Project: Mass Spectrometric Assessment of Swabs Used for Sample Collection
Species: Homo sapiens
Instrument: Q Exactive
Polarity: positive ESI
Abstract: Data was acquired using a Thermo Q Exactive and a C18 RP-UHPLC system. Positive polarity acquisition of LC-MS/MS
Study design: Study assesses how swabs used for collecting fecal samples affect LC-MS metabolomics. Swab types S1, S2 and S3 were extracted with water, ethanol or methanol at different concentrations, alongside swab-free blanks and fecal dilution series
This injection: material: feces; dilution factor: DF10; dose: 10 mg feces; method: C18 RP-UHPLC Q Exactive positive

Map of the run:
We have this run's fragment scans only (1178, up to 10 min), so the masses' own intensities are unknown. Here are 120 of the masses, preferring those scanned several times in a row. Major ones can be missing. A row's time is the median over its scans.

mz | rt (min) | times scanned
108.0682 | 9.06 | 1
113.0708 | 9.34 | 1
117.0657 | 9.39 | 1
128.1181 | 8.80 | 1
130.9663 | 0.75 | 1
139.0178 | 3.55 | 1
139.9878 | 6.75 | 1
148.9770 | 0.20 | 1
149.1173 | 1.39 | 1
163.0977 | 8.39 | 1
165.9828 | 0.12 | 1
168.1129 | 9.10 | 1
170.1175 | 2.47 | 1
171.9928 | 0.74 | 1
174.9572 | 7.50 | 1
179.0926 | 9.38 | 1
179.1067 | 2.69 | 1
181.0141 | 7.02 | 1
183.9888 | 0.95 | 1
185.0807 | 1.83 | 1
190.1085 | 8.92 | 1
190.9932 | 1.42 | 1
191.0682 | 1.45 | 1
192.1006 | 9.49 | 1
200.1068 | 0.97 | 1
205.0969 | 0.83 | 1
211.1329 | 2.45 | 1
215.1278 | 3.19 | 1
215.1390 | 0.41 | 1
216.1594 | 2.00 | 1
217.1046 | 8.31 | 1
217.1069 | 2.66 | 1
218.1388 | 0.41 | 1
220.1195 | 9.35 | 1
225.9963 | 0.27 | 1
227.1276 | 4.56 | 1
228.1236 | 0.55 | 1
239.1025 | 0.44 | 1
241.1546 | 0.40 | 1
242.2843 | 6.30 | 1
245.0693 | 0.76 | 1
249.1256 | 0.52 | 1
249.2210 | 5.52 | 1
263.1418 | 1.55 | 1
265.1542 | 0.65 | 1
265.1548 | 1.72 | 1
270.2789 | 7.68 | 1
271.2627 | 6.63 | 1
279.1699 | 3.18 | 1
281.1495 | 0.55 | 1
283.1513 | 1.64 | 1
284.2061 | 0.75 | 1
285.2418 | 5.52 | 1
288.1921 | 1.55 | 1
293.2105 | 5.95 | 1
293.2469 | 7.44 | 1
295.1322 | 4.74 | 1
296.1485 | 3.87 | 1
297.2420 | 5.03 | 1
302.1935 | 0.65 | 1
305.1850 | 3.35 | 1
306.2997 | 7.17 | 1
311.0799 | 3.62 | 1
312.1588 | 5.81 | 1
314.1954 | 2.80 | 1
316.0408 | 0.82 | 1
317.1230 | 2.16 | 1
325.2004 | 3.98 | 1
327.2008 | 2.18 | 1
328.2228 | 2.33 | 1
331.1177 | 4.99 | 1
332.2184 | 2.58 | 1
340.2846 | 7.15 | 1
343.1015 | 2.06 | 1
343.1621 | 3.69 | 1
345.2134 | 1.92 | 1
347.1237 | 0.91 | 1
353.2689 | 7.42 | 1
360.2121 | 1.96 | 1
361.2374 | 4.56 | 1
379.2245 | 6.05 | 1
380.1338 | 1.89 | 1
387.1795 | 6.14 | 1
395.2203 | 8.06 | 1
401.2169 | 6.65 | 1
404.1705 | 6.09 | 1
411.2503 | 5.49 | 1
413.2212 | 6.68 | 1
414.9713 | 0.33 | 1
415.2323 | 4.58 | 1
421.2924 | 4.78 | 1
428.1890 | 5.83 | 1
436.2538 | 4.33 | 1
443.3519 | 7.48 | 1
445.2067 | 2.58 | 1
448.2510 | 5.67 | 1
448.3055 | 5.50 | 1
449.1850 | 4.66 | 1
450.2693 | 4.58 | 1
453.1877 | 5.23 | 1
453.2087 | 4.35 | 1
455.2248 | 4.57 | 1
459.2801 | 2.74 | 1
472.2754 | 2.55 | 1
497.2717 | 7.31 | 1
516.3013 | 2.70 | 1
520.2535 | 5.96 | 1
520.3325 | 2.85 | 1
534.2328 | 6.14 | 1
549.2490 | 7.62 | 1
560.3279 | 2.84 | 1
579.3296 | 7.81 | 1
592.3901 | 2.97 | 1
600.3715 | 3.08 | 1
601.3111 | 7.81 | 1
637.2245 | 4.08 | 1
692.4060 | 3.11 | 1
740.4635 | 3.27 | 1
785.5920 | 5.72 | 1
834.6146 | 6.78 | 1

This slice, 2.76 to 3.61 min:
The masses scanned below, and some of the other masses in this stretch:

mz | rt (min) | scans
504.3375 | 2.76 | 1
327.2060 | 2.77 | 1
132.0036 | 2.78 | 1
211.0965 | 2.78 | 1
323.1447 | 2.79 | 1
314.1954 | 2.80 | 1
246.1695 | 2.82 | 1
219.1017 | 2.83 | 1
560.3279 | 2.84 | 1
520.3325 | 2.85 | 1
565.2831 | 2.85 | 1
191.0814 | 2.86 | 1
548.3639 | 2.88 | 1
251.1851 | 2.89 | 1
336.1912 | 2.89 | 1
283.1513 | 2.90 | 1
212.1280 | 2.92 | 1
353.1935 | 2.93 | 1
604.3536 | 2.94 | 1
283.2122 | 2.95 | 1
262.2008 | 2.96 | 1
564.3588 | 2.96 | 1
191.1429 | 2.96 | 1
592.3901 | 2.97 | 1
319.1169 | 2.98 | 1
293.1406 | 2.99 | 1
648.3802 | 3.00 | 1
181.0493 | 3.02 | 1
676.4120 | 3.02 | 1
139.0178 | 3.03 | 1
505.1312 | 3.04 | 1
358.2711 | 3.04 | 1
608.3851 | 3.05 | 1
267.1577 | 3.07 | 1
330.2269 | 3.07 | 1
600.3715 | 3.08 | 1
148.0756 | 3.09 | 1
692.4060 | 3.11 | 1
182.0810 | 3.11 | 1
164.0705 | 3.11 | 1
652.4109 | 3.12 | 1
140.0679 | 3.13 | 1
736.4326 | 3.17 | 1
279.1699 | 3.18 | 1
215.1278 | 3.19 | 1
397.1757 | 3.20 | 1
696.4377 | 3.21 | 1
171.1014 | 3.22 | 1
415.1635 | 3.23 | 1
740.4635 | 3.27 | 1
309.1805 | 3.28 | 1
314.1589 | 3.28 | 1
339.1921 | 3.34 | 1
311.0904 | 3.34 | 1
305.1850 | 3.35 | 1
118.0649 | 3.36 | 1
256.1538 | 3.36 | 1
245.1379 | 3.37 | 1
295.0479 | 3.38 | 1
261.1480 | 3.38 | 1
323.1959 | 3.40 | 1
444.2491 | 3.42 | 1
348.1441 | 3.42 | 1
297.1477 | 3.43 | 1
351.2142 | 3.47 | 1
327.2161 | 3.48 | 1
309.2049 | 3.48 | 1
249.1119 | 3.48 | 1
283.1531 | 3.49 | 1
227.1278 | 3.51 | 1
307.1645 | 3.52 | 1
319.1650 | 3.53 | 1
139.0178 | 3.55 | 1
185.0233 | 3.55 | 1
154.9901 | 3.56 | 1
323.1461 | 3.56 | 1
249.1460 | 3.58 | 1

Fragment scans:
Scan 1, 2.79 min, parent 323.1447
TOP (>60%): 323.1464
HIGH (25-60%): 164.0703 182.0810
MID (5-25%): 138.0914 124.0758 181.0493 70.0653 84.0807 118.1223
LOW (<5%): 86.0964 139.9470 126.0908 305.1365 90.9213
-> Formula C12H22N2O8 ([M+H]+), rings plus double bonds: 3. No structure assigned.
Assigned peaks:
m/z 323.1464 precursor
m/z 182.0810 C9H12NO3+
m/z 181.0493 C9H9O4+
m/z 164.0703 C9H10NO2+
m/z 138.0914 C8H12NO+
m/z 126.0908 C7H12NO+
m/z 124.0758 C7H10NO+
m/z 118.1223 C6H16NO+
m/z 86.0964 C5H12N+
m/z 84.0807 C5H10N+
m/z 70.0653 C4H8N+

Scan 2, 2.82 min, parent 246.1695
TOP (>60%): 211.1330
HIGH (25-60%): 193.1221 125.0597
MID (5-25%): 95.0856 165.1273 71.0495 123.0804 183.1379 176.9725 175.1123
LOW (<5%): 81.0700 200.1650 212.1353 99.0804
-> Composition C12H24NO4+; not identified further.
Assigned peaks:
m/z 211.1330 C12H19O3+ (loss of H2O + NH3)
m/z 200.1650 C11H22NO2+ (loss of CH2O2)
m/z 193.1221 C12H17O2+ (loss of 2 H2O + NH3)
m/z 183.1379 C11H19O2+ (loss of CH5NO2)
m/z 175.1123 C12H15O+
m/z 165.1273 C11H17O+
m/z 125.0597 C7H9O2+
m/z 123.0804 C8H11O+
m/z 95.0856 C7H11+
m/z 81.0700 C6H9+
m/z 71.0495 C4H7O+

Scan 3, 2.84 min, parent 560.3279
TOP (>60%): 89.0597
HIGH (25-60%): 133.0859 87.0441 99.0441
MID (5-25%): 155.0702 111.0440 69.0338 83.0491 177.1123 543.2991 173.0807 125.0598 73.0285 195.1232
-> C24H50NO13+; most likely C24H46O13 as [M+NH4]+. No structure assigned.
Assigned peaks:
m/z 543.2991 C24H47O13+ (loss of NH3)
m/z 195.1232 C8H19O5+
m/z 177.1123 C8H17O4+
m/z 173.0807 C8H13O4+
m/z 155.0702 C8H11O3+
m/z 133.0859 C6H13O3+
m/z 125.0598 C7H9O2+
m/z 111.0440 C6H7O2+
m/z 99.0441 C5H7O2+
m/z 89.0597 C4H9O2+
m/z 87.0441 C4H7O2+
m/z 83.0491 C5H7O+
m/z 73.0285 C3H5O2+
m/z 69.0338 C4H5O+

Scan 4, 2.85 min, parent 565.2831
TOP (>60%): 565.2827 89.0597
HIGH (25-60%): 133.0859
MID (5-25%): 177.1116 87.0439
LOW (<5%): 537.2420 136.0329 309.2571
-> Comes out with scan 3, and the two masses fit one molecule, C24H46O13, as [M+NH4]+ there and [M+Na]+ here. That would make the ion C24H46NaO13+.
Assigned peaks:
m/z 565.2827 precursor
m/z 309.2571 C23H33+
m/z 177.1116 C8H17O4+
m/z 133.0859 C6H13O3+
m/z 89.0597 C4H9O2+
m/z 87.0439 C4H7O2+

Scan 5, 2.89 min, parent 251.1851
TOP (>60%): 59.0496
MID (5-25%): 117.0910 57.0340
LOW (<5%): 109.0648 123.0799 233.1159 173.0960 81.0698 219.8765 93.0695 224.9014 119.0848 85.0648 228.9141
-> C12H27O5+; most likely C12H26O5 as [M+H]+. No structure assigned. Class: Organooxygen compounds.
Structure candidates for C12H26O5 [M+H]+, most likely first:
Tetrapropylene glycol, CC(O)COC(C)COC(C)COC(C)CO (48%)
CC(O)COCC(C)OC(C)COCC(C)O (5%)
1-[2-[2-(2-hydroxypropoxy)propoxy]propoxy]propan-2-ol, CC(O)COCC(C)OCC(C)OCC(C)O (4%)
CC(O)COC(C)COCC(C)OCC(C)O (4%)
something else (39%)
Assigned peaks:
m/z 117.0910 C6H13O2+
m/z 59.0496 C3H7O+
m/z 57.0340 C3H5O+

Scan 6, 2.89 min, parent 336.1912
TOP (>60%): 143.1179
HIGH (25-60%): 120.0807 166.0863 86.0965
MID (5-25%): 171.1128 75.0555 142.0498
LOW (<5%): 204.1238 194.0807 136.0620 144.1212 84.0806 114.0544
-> C17H26N3O4+; most likely C17H25N3O4 as [M+H]+. No structure assigned.
Structure candidates for C17H25N3O4 [M+H]+, most likely first:
Gly-Leu-Phe, CC(C)CC(NC(=O)CN)C(=O)NC(Cc1ccccc1)C(=O)O (20%)
Leu-Gly-Phe, CC(C)CC(N)C(=O)NCC(=O)NC(Cc1ccccc1)C(=O)O (5%)
Val-Ala-Phe, CC(NC(=O)C(N)C(C)C)C(=O)NC(Cc1ccccc1)C(=O)O (4%)
something else (71%)
Assigned peaks:
m/z 204.1238 C9H18NO4+
m/z 171.1128 C8H15N2O2+
m/z 166.0863 C9H12NO2+
m/z 143.1179 C7H15N2O+
m/z 142.0498 C6H8NO3+
m/z 120.0807 C8H10N+
m/z 86.0965 C5H12N+
m/z 75.0555 C2H7N2O+

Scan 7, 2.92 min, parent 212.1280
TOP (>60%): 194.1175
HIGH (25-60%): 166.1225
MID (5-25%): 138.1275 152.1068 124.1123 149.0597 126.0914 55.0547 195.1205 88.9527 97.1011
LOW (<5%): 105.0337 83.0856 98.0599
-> C11H18NO3+; most likely C11H17NO3 as [M+H]+. No structure assigned.
Assigned peaks:
m/z 194.1175 C11H16NO2+ (loss of H2O)
m/z 166.1225 C10H16NO+ (loss of CH2O2)
m/z 152.1068 C9H14NO+ (loss of C2H4O2)
m/z 149.0597 C9H9O2+
m/z 138.1275 C9H16N+ (loss of C2H2O3)
m/z 126.0914 C7H12NO+ (loss of C4H6O2)
m/z 124.1123 C8H14N+ (loss of C3H4O3)
m/z 105.0337 C7H5O+
m/z 97.1011 C7H13+
m/z 83.0856 C6H11+
m/z 55.0547 C4H7+

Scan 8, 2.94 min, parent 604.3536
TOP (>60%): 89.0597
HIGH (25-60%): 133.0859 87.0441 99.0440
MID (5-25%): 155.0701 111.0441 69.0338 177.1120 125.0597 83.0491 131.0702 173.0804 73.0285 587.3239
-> C26H54NO14+; most likely C26H50O14 as [M+NH4]+. No structure assigned.
Assigned peaks:
m/z 177.1120 C8H17O4+
m/z 173.0804 C8H13O4+
m/z 155.0701 C8H11O3+
m/z 133.0859 C6H13O3+
m/z 131.0702 C6H11O3+
m/z 125.0597 C7H9O2+
m/z 111.0441 C6H7O2+
m/z 99.0440 C5H7O2+
m/z 89.0597 C4H9O2+
m/z 87.0441 C4H7O2+
m/z 83.0491 C5H7O+
m/z 73.0285 C3H5O2+
m/z 69.0338 C4H5O+

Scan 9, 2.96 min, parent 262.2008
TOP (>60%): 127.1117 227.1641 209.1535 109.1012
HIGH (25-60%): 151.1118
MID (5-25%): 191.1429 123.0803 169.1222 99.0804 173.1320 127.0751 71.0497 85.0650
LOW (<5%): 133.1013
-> C13H28NO4+; most likely C13H24O4 as [M+NH4]+. No structure assigned.
Structure candidates for C13H24O4 [M+NH4]+, most likely first:
CC(=O)CCC(O)C1(C)CCC(C(C)(C)O)O1 (11%)
something else (89%)
Assigned peaks:
m/z 227.1641 C13H23O3+ (loss of H2O + NH3)
m/z 209.1535 C13H21O2+ (loss of 2 H2O + NH3)
m/z 191.1429 C13H19O+
m/z 173.1320 C13H17+
m/z 169.1222 C10H17O2+
m/z 151.1118 C10H15O+
m/z 133.1013 C10H13+
m/z 127.1117 C8H15O+
m/z 127.0751 C7H11O2+
m/z 123.0803 C8H11O+
m/z 109.1012 C8H13+
m/z 99.0804 C6H11O+
m/z 85.0650 C5H9O+
m/z 71.0497 C4H7O+

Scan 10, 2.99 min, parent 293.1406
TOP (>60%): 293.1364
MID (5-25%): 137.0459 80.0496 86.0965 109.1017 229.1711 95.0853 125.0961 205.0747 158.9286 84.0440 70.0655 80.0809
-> Small ions: 137.0459 C5H5N4O+, 125.0961 C8H13O+, 109.1017 C8H13+, 95.0853 C7H11+, 86.0965 C5H12N+, 84.0440 C4H6NO+, 80.0496 C5H6N+, 70.0655 C4H8N+. Often a marker: 86.0965 (leucine or isoleucine immonium), 84.0440 (glutamate or glutamine fragment), 70.0655 (proline immonium); isomers are possible. Tentative formulas, best first: C17H17N4O+ 0.19. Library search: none.

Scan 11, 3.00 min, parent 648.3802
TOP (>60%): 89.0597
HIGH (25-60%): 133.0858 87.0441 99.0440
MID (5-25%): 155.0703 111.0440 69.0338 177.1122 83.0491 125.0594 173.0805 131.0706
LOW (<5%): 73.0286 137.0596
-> C28H58NO15+; most likely C28H54O15 as [M+NH4]+. No structure assigned.
Structure candidates for C28H54O15 [M+NH4]+, most likely first:
OCCOCCOCCOCCOCCOCCOC1COC2C(OCCOCCOCCOCCOCCO)COC12 (in silico) (14%)
something else (86%)
Assigned peaks:
m/z 177.1122 C8H17O4+
m/z 173.0805 C8H13O4+
m/z 155.0703 C8H11O3+
m/z 133.0858 C6H13O3+
m/z 131.0706 C6H11O3+
m/z 125.0594 C7H9O2+
m/z 111.0440 C6H7O2+
m/z 99.0440 C5H7O2+
m/z 89.0597 C4H9O2+
m/z 87.0441 C4H7O2+
m/z 83.0491 C5H7O+
m/z 73.0286 C3H5O2+
m/z 69.0338 C4H5O+

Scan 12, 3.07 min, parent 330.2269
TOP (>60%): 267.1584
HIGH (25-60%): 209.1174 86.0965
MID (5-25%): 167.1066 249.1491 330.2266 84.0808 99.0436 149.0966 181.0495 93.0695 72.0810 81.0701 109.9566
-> Composition C17H32NO5+; not identified further. Class: Prenol lipids.
Assigned peaks:
m/z 330.2266 precursor
m/z 267.1584 C15H23O4+
m/z 249.1491 C15H21O3+
m/z 181.0495 C9H9O4+
m/z 167.1066 C10H15O2+
m/z 149.0966 C10H13O+
m/z 99.0436 C5H7O2+
m/z 93.0695 C7H9+
m/z 81.0701 C6H9+

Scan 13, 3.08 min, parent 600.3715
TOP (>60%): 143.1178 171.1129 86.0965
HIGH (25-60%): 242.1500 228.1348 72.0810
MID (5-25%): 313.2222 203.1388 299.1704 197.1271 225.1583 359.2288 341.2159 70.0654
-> C27H50N7O8+; most likely C27H49N7O8 as [M+H]+. No structure assigned.
Assigned peaks:
m/z 359.2288 C16H31N4O5+
m/z 242.1500 C11H20N3O3+
m/z 228.1348 C10H18N3O3+
m/z 203.1388 C9H19N2O3+
m/z 171.1129 C8H15N2O2+
m/z 143.1178 C7H15N2O+
m/z 86.0965 C5H12N+
m/z 72.0810 C4H10N+
m/z 70.0654 C4H8N+

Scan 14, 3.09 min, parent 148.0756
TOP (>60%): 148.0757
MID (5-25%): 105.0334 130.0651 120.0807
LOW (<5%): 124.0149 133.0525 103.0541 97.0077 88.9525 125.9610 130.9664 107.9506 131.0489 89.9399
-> C9H10NO+; most likely C9H9NO as [M+H]+. No structure assigned. Class: Indoles and derivatives.
Structure candidates for C9H9NO [M+H]+, most likely first:
3-methyl-1H-indol-2-ol, Cc1c(O)[nH]c2ccccc12 (20%)
something else (80%)
Assigned peaks:
m/z 148.0757 precursor
m/z 133.0525 C8H7NO+•
m/z 131.0489 C9H7O+ (loss of NH3)
m/z 130.0651 C9H8N+ (loss of H2O)
m/z 120.0807 C8H10N+ (loss of CO)
m/z 105.0334 C7H5O+ (loss of C2H5N)
m/z 103.0541 C8H7+ (loss of CH3NO)

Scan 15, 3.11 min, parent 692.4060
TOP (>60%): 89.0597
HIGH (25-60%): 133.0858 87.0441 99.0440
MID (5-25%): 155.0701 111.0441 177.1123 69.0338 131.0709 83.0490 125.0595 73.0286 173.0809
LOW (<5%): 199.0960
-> C30H62NO16+; most likely C30H58O16 as [M+NH4]+. No structure assigned.
Assigned peaks:
m/z 177.1123 C8H17O4+
m/z 173.0809 C8H13O4+
m/z 155.0701 C8H11O3+
m/z 133.0858 C6H13O3+
m/z 131.0709 C6H11O3+
m/z 125.0595 C7H9O2+
m/z 111.0441 C6H7O2+
m/z 99.0440 C5H7O2+
m/z 89.0597 C4H9O2+
m/z 87.0441 C4H7O2+
m/z 83.0490 C5H7O+
m/z 73.0286 C3H5O2+
m/z 69.0338 C4H5O+

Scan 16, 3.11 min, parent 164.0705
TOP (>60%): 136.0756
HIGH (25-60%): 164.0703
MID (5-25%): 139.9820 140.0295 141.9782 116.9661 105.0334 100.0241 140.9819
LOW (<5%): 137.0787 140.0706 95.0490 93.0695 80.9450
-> Composition C9H10NO2+; not identified further. A better scan would help confirm this.
Assigned peaks:
m/z 164.0703 precursor
m/z 136.0756 C8H10NO+ (loss of CO)
m/z 105.0334 C7H5O+ (loss of C2H5NO)

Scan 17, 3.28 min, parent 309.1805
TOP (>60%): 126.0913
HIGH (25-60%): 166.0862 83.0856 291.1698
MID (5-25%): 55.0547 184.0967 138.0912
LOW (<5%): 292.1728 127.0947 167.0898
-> Level 4: C16H24N2O4 | [M+H]+.
Assigned peaks:
m/z 291.1698 C16H23N2O3+ (loss of H2O)
m/z 184.0967 C9H14NO3+
m/z 166.0862 C9H12NO2+
m/z 138.0912 C8H12NO+
m/z 126.0913 C7H12NO+
m/z 83.0856 C6H11+
m/z 55.0547 C4H7+

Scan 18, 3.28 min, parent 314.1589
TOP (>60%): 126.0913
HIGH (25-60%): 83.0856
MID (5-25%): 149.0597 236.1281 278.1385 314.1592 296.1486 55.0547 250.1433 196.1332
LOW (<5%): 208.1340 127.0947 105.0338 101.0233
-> Composition C15H24NO6+; not identified further. Class: Carboxylic acids and derivatives.
Assigned peaks:
m/z 314.1592 precursor
m/z 296.1486 C15H22NO5+ (loss of H2O)
m/z 278.1385 C15H20NO4+ (loss of 2 H2O)
m/z 250.1433 C14H20NO3+ (loss of CH2O2 + H2O)
m/z 236.1281 C13H18NO3+ (loss of C2H6O3)
m/z 208.1340 C12H18NO2+
m/z 196.1332 C11H18NO2+
m/z 149.0597 C9H9O2+
m/z 126.0913 C7H12NO+
m/z 83.0856 C6H11+
m/z 55.0547 C4H7+

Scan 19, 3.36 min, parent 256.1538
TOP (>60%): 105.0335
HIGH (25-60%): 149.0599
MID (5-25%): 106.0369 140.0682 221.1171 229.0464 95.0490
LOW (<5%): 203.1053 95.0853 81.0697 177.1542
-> Best ion formula, uncertain: C13H22NO4+. Class: Benzene and substituted derivatives.
Structure candidates for C13H18O4 [M+NH4]+, most likely first:
2-(2-ethoxyethoxy)ethyl benzoate, CCOCCOCCOC(=O)c1ccccc1 (20%)
something else (80%)
Assigned peaks:
m/z 221.1171 C13H17O3+ (loss of H2O + NH3)
m/z 105.0335 C7H5O+
m/z 95.0853 C7H11+
m/z 95.0490 C6H7O+
m/z 81.0697 C6H9+

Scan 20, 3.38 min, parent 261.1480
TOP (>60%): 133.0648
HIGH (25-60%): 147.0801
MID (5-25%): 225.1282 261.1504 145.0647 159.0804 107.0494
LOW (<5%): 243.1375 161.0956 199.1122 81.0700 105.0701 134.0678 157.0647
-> Composition C16H21O3+; not identified further.
Assigned peaks:
m/z 261.1504 precursor
m/z 243.1375 C16H19O2+ (loss of H2O)
m/z 225.1282 C16H17O+ (loss of 2 H2O)
m/z 159.0804 C11H11O+
m/z 147.0801 C10H11O+
m/z 145.0647 C10H9O+
m/z 133.0648 C9H9O+
m/z 107.0494 C7H7O+

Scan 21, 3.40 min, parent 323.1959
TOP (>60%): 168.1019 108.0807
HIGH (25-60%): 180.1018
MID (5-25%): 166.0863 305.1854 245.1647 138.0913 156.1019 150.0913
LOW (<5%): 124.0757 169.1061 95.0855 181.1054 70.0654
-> Best ion formula, uncertain: C17H27N2O4+.
Assigned peaks:
m/z 305.1854 C17H25N2O3+ (loss of H2O)
m/z 245.1647 C15H21N2O+ (loss of C2H6O3)
m/z 180.1018 C10H14NO2+
m/z 168.1019 C9H14NO2+
m/z 166.0863 C9H12NO2+
m/z 156.1019 C8H14NO2+
m/z 150.0913 C9H12NO+
m/z 138.0913 C8H12NO+
m/z 124.0757 C7H10NO+
m/z 108.0807 C7H10N+

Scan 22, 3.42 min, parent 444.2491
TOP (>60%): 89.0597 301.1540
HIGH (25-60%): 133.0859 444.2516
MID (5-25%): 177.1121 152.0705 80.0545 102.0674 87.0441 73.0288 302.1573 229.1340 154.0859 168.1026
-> Composition C24H34N3O5+; not identified further.
Assigned peaks:
m/z 444.2516 precursor
m/z 301.1540 C17H21N2O3+
m/z 229.1340 C14H17N2O+
m/z 168.1026 C9H14NO2+
m/z 154.0859 C8H12NO2+
m/z 152.0705 C8H10NO2+
m/z 87.0441 C4H7O2+
m/z 73.0288 C3H5O2+

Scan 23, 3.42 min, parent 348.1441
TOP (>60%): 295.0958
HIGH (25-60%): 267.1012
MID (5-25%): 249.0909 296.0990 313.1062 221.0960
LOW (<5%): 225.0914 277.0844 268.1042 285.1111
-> Composition C18H22NO6+; not identified further.
Assigned peaks:
m/z 313.1062 C18H17O5+ (loss of H2O + NH3)
m/z 295.0958 C18H15O4+ (loss of 2 H2O + NH3)
m/z 267.1012 C17H15O3+
m/z 249.0909 C17H13O2+
m/z 225.0914 C15H13O2+
m/z 221.0960 C16H13O+

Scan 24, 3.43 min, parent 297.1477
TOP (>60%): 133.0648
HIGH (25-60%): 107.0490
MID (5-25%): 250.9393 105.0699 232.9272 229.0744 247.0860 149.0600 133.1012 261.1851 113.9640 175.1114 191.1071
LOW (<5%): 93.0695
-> C19H21O3+; most likely C19H20O3 as [M+H]+. No structure assigned.
Assigned peaks:
m/z 191.1071 C12H15O2+
m/z 175.1114 C12H15O+
m/z 149.0600 C9H9O2+
m/z 133.1012 C10H13+
m/z 133.0648 C9H9O+
m/z 107.0490 C7H7O+
m/z 105.0699 C8H9+
m/z 93.0695 C7H9+

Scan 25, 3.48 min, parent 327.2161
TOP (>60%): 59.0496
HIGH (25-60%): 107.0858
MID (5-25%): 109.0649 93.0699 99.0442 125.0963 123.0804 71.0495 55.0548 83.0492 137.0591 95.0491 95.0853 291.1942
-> C18H31O5+; most likely C18H30O5 as [M+H]+. No structure assigned.
Assigned peaks:
m/z 291.1942 C18H27O3+ (loss of 2 H2O)
m/z 137.0591 C8H9O2+
m/z 125.0963 C8H13O+
m/z 123.0804 C8H11O+
m/z 109.0649 C7H9O+
m/z 107.0858 C8H11+
m/z 99.0442 C5H7O2+
m/z 95.0853 C7H11+
m/z 95.0491 C6H7O+
m/z 93.0699 C7H9+
m/z 83.0492 C5H7O+
m/z 71.0495 C4H7O+
m/z 59.0496 C3H7O+
m/z 55.0548 C4H7+

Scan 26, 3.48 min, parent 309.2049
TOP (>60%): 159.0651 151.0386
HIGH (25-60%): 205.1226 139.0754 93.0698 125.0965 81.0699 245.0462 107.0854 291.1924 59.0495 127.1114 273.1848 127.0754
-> Best ion formula, uncertain: C18H29O4+.
Assigned peaks:
m/z 273.1848 C18H25O2+ (loss of 2 H2O)
m/z 205.1226 C13H17O2+
m/z 159.0651 C7H11O4+
m/z 151.0386 C8H7O3+
m/z 139.0754 C8H11O2+
m/z 127.1114 C8H15O+
m/z 127.0754 C7H11O2+
m/z 125.0965 C8H13O+
m/z 107.0854 C8H11+
m/z 93.0698 C7H9+
m/z 81.0699 C6H9+
m/z 59.0495 C3H7O+

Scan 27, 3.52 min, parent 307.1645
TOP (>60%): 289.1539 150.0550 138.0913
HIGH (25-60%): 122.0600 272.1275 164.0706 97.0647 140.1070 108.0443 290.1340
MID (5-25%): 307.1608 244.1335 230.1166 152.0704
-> Composition C16H23N2O4+; not identified further.
Assigned peaks:
m/z 289.1539 C16H21N2O3+ (loss of H2O)
m/z 272.1275 C16H18NO3+ (loss of H2O + NH3)
m/z 244.1335 C15H18NO2+ (loss of CH5NO2)
m/z 230.1166 C14H16NO2+ (loss of C2H7NO2)
m/z 164.0706 C9H10NO2+
m/z 152.0704 C8H10NO2+
m/z 150.0550 C8H8NO2+
m/z 140.1070 C8H14NO+
m/z 138.0913 C8H12NO+
m/z 122.0600 C7H8NO+
m/z 108.0443 C6H6NO+
m/z 97.0647 C6H9O+

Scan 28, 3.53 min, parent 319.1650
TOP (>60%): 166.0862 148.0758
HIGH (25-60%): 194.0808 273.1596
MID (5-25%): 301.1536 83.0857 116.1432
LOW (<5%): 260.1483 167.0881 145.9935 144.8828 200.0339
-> C17H23N2O4+; most likely C17H22N2O4 as [M+H]+. No structure assigned.
Assigned peaks:
m/z 301.1536 C17H21N2O3+ (loss of H2O)
m/z 273.1596 C16H21N2O2+ (loss of CH2O2)
m/z 194.0808 C10H12NO3+
m/z 166.0862 C9H12NO2+
m/z 148.0758 C9H10NO+
m/z 116.1432 C7H18N+
m/z 83.0857 C6H11+

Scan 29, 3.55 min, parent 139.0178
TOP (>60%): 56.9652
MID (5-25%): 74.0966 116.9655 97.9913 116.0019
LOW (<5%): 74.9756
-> Likely inorganic or metal-containing ion.

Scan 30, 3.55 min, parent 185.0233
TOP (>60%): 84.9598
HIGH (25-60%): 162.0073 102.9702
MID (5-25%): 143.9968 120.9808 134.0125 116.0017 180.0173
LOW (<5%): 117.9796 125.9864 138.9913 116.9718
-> Likely calcium adduct ion: CaC5H9N2O3+.

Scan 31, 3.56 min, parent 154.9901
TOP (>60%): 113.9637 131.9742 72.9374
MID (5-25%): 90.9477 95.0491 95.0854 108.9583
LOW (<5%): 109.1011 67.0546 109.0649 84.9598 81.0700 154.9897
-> Likely inorganic or metal-containing ion.

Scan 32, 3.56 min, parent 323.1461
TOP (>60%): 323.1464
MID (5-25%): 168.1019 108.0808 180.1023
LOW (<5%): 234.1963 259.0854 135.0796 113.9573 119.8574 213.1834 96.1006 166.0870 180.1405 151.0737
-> Small ions: 108.0808 C7H10N+. No formula scored well. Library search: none.

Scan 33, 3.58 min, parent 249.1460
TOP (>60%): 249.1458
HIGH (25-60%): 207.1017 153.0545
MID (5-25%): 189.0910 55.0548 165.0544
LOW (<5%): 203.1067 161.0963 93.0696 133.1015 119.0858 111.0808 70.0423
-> Small ions: 111.0808 C7H11O+, 93.0696 C7H9+, 55.0548 C4H7+. No formula scored well. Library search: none.

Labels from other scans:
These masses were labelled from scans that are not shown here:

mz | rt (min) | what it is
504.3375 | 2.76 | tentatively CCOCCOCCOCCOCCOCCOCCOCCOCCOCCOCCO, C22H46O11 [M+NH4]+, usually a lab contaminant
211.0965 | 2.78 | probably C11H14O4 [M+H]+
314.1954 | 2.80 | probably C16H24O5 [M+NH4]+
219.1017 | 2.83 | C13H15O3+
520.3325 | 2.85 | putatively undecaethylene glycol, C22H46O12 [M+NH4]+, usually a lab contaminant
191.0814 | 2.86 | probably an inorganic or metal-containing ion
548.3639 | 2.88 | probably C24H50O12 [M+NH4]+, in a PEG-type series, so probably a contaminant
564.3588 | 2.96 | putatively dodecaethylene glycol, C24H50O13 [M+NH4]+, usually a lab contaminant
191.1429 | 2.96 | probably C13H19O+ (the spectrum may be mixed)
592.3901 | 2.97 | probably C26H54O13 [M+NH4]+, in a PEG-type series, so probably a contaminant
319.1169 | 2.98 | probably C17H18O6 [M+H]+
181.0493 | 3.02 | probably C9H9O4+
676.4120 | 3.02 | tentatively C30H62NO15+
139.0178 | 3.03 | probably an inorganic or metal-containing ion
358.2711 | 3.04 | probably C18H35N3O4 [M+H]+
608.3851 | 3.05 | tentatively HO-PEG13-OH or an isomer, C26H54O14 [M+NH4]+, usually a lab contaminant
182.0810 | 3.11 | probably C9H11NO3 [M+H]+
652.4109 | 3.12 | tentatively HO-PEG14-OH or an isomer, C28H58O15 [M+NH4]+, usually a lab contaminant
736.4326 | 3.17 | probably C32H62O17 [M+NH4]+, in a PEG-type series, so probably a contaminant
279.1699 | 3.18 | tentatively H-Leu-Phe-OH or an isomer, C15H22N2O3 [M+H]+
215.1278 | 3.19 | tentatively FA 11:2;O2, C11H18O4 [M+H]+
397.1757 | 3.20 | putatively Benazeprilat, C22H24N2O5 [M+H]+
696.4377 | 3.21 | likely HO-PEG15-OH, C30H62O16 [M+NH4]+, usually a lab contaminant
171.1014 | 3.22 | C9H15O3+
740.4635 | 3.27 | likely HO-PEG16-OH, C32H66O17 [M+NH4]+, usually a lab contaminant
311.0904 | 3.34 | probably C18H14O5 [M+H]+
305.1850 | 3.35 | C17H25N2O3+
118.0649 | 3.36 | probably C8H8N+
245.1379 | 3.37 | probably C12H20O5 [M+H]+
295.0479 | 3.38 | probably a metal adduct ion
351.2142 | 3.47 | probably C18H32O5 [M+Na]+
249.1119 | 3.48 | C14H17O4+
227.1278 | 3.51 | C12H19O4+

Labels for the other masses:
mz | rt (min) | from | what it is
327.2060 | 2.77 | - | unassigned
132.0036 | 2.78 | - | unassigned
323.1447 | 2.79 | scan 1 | probably C12H22N2O8 [M+H]+
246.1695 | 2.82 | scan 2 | C12H24NO4+
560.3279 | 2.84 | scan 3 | probably C24H46O13 [M+NH4]+, in a PEG-type series, so probably a contaminant
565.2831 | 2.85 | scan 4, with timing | probably [M+Na]+ of the molecule that gives 560.3279 (C24H46O13), in a PEG-type series, so probably a contaminant
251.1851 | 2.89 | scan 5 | probably C12H26O5 [M+H]+
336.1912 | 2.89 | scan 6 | probably C17H25N3O4 [M+H]+
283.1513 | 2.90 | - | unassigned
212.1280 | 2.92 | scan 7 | probably C11H17NO3 [M+H]+
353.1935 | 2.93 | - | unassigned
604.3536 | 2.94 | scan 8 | probably C26H50O14 [M+NH4]+, in a PEG-type series, so probably a contaminant
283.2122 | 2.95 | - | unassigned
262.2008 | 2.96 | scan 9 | probably C13H24O4 [M+NH4]+
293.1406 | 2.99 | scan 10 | unassigned
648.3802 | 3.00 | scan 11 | probably C28H54O15 [M+NH4]+, in a PEG-type series, so probably a contaminant
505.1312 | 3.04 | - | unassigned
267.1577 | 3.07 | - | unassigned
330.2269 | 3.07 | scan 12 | C17H32NO5+
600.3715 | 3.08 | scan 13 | probably C27H49N7O8 [M+H]+
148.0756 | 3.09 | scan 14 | probably C9H9NO [M+H]+
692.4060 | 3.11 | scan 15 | probably C30H58O16 [M+NH4]+, in a PEG-type series, so probably a contaminant
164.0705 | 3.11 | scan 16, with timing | probably [M+H-H2O]+ of the molecule that gives 182.0810 (C9H11NO3)
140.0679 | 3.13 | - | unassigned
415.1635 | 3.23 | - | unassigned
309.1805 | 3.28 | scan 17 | probably C16H24N2O4 [M+H]+
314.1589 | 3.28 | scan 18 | C15H24NO6+
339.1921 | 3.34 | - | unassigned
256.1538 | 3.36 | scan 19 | tentatively C13H22NO4+
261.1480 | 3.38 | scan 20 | C16H21O3+
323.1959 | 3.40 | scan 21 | tentatively C17H27N2O4+
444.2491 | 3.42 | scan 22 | C24H34N3O5+
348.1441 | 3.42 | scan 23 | C18H22NO6+
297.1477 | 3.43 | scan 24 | probably C19H20O3 [M+H]+
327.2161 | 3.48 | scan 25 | probably C18H30O5 [M+H]+
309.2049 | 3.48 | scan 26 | tentatively C18H29O4+
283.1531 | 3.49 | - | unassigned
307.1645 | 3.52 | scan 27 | C16H23N2O4+
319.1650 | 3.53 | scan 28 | probably C17H22N2O4 [M+H]+
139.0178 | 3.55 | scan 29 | probably an inorganic or metal-containing ion
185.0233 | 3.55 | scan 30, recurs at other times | probably a calcium adduct ion (perhaps background, or a peak's tail)
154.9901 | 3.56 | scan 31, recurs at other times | probably an inorganic or metal-containing ion (perhaps background, or a peak's tail)
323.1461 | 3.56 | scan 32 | unassigned
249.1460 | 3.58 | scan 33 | unassigned

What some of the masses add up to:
- At 2.84 min, 2 masses probably come from one molecule, C24H46O13, in a PEG-type series, so probably a contaminant: 560.3279 [M+NH4]+ and 565.2831 [M+Na]+.
- At 3.11 min, 2 masses probably come from one molecule, C9H11NO3: 182.0810 [M+H]+ and 164.0705 [M+H-H2O]+.